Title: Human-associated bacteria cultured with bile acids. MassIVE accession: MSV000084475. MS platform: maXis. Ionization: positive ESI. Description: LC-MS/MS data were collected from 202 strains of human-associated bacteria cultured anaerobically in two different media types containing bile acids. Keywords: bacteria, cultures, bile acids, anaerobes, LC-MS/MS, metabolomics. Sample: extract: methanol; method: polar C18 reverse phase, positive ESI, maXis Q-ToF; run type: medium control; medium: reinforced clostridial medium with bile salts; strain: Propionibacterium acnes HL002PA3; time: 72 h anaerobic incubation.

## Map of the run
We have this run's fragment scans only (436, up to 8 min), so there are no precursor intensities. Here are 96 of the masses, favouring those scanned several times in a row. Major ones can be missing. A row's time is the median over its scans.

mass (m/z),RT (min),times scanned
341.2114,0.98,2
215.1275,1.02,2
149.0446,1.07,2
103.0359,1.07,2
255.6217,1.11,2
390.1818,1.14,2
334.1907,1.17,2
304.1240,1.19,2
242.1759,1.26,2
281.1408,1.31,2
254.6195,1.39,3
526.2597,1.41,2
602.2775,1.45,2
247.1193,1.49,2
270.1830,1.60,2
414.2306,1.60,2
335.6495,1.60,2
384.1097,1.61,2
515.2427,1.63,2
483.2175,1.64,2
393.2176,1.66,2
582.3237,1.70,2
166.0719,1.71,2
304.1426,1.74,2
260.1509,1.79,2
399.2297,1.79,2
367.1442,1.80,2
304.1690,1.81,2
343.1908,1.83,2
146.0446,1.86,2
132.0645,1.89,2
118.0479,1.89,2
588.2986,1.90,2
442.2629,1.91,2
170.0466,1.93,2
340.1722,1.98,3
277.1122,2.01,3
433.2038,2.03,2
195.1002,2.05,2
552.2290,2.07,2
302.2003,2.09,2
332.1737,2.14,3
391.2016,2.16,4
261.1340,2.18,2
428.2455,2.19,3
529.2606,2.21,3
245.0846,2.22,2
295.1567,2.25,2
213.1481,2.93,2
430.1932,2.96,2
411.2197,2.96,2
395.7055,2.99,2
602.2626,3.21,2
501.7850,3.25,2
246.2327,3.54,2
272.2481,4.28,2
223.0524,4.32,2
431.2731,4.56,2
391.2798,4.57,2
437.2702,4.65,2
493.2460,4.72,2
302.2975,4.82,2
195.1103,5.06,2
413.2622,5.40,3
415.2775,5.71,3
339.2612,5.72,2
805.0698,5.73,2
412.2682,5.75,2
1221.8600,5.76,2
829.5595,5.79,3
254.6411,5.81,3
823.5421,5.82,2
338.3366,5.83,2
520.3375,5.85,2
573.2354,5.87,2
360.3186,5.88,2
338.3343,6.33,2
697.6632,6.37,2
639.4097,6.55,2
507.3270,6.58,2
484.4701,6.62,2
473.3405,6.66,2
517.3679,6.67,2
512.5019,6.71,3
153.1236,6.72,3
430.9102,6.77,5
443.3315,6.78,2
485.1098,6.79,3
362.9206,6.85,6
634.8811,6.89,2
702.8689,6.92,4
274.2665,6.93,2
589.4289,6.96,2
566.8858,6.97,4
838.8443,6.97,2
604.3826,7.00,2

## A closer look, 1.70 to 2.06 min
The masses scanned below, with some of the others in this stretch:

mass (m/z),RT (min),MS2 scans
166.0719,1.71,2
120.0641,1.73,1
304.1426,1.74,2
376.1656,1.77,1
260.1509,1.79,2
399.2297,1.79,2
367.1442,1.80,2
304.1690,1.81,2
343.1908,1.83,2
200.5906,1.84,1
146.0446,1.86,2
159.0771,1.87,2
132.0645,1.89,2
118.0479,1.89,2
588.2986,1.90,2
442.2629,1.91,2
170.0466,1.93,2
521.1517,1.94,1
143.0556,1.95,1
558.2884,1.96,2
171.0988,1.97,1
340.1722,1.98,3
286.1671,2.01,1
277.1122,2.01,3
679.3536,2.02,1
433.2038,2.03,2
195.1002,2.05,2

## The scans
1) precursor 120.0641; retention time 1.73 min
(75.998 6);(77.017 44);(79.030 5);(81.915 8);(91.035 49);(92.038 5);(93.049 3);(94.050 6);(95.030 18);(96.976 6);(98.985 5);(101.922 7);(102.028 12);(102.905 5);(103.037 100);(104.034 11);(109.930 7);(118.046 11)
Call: Precursor loses NH3 to 103.037. Low-mass fragments fit 104.034 C3H6NO3+.

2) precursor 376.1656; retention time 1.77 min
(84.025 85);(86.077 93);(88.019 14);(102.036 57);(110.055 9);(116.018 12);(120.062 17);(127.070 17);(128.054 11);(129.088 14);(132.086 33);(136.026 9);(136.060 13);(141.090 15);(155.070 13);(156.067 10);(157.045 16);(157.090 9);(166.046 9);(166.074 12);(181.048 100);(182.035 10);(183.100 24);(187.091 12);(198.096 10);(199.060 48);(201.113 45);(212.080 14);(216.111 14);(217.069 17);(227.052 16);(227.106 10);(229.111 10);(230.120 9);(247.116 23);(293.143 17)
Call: Tentative composition C19H23FN3O4+. A better scan would help confirm this.

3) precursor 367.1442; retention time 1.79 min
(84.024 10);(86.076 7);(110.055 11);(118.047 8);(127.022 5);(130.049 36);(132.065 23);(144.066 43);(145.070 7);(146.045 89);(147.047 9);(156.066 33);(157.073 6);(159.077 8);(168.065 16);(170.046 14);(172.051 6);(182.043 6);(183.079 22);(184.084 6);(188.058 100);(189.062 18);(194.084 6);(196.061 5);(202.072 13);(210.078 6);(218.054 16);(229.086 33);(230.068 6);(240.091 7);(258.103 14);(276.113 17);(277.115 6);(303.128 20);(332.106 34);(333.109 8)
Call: Precursor loses H2O + NH3 to 332.106, CH2O2 + H2O to 303.128. Low-mass fragments fit 156.066 C7H10NO3+, 144.066 C6H10NO3+, 132.065 C5H10NO3+.

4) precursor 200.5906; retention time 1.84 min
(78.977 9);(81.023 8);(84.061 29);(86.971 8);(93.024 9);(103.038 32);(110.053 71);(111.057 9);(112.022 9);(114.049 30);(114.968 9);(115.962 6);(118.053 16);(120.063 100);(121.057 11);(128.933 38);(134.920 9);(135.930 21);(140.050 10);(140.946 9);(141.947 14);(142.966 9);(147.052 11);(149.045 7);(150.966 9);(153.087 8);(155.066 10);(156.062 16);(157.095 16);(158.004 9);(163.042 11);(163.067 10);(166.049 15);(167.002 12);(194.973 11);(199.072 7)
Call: No annotation.

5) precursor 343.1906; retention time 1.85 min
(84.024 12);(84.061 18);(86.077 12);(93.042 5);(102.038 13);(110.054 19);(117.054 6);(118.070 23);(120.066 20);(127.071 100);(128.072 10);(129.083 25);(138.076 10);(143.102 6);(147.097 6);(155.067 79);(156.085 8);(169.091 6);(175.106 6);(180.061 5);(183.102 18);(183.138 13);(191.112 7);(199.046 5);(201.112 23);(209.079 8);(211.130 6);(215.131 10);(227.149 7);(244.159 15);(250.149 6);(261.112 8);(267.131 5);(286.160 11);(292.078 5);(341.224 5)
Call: Tentative composition C21H27O4+. Much of the strong signal is not assigned to this ion.

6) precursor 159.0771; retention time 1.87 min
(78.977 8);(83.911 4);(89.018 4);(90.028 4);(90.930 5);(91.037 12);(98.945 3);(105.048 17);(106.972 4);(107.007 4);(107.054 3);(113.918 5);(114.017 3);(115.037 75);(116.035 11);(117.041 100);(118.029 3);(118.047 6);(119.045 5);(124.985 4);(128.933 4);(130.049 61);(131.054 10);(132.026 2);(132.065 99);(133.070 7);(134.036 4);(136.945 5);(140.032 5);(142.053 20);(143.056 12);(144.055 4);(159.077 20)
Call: Precursor loses HCN to 132.065. Low-mass fragments fit 132.065 C5H10NO3+, 130.049 C5H8NO3+, 116.035 C4H6NO3+.

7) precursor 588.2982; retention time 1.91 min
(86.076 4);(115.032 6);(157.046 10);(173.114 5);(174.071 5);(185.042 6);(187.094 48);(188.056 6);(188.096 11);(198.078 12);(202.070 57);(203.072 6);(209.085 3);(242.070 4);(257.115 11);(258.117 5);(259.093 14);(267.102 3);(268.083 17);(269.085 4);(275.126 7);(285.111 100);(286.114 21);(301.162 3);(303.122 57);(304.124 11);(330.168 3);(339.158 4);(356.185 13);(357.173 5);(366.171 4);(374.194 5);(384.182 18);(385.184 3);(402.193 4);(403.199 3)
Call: Tentative composition C24H42N7O10+. A better scan would help confirm this. Estimated probability 0.75.
Peaks:
  357.173 C10H25N6O8+
  303.122 C17H19O5+
  275.126 C12H15N6O2+
  202.070 C6H10N4O4+•
  198.078 C10H8N5+

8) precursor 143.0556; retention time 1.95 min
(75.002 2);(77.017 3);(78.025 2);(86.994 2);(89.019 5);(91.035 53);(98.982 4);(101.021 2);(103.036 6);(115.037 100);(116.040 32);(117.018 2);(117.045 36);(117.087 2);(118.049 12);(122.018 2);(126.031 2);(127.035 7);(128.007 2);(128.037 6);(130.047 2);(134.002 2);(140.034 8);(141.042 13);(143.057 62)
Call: No annotation.

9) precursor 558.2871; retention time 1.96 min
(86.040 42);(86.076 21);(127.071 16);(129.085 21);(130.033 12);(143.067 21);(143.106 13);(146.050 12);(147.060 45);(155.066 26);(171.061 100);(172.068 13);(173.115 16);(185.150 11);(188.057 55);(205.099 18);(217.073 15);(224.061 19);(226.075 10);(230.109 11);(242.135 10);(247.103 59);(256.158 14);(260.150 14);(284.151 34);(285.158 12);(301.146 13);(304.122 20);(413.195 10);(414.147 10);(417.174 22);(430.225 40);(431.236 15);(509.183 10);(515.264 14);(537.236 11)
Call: Tentative composition C23H40N7O9+. A better scan would help confirm this. Estimated probability 0.66.
Peaks:
  430.225 C13H32N7O9+
  284.151 C15H18N5O+
  256.158 C16H20N2O+•
  247.103 C8H15N4O5+
  217.073 C10H9N4O2+
  188.057 C8H6N5O+
  185.150 C7H17N6+
  171.061 C3H11N2O6+
  155.066 C3H11N2O5+

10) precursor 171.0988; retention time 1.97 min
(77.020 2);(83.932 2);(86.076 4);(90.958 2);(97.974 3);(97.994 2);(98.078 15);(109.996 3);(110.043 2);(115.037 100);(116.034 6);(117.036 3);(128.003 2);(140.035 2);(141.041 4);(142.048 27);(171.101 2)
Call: Ion C7H16NaO3+, likely [M+Na]+ of C7H16O3; structure open. Estimated probability 0.71.
Peaks:
  171.101 precursor
  115.037 C3H8NaO3+ (C4H8 lost)
Ranked candidates for C7H16O3 [M+Na]+:
  3-[(2-methylpropan-2-yl)oxy]propane-1,2-diol, CC(C)(C)OCC(O)CO: 29%
  2-[(2-methylpropan-2-yl)oxy]propane-1,3-diol, CC(C)(C)OC(CO)CO: 6%
  none of these: 65%

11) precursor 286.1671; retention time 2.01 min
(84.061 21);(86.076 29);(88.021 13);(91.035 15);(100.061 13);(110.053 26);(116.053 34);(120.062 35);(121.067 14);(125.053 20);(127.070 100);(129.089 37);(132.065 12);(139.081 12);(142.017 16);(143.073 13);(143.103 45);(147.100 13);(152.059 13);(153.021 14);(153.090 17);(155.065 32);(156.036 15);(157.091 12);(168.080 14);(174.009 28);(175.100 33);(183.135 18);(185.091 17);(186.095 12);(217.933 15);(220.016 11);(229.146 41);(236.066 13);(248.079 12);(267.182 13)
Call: No annotation.

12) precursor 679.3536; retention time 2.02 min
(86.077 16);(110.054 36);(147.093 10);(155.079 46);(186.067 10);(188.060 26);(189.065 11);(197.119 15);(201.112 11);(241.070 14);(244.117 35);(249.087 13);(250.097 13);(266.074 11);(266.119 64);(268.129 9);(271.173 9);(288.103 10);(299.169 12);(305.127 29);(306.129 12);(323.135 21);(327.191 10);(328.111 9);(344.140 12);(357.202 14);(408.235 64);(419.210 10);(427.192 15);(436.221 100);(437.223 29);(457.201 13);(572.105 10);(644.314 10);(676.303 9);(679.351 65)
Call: Tentative composition C29H47N10O9+. A better scan would help confirm this. Estimated probability 0.68.
Peaks:
  679.351 precursor
  644.314 C29H42N9O8+ (H2O + NH3 lost)
  419.210 C13H27N10O6+
  268.129 C12H18N3O4+
  266.119 C17H16NO2+
  250.097 C15H12N3O+
  244.117 C11H18NO5+
  201.112 C10H17O4+
  197.119 C14H15N+•
  186.067 C10H8N3O+
Ranked candidates for C29H46N10O9 [M+H]+:
  CC(C)CC(NC(=O)CNC(=O)C(CCC(N)=O)NC(=O)C(N)Cc1cnc[nH]1)C(=O)N1CCCC1C(=O)NC(CCC(N)=O)C(=O)O: 22%
  CC(NC(=O)C(NC(=O)C(Cc1cnc[nH]1)NC(=O)C(N)CCC(N)=O)C(C)C)C(=O)N1CCCC1C(=O)NC(CCC(N)=O)C(=O)O (in silico): 5%
  none of these: 73%

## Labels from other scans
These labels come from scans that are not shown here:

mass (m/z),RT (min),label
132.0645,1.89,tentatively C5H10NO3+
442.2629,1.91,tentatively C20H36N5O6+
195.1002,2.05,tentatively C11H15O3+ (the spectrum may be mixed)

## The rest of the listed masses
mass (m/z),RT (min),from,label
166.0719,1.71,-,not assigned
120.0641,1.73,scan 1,not assigned
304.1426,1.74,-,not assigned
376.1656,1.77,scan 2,tentatively C19H23FN3O4+
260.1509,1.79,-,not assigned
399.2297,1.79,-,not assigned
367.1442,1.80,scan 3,not assigned
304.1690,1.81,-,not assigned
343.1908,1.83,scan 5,tentatively C21H27O4+ (the spectrum may be mixed)
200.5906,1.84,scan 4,not assigned
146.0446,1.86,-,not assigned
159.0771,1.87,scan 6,not assigned
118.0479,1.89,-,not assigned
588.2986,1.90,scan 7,tentatively C24H42N7O10+
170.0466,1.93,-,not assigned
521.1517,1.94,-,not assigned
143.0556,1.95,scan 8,not assigned
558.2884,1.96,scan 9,tentatively C23H40N7O9+
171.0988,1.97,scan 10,probably C7H16O3 [M+Na]+
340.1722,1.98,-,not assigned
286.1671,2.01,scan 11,not assigned
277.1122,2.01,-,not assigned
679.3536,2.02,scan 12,tentatively C29H47N10O9+
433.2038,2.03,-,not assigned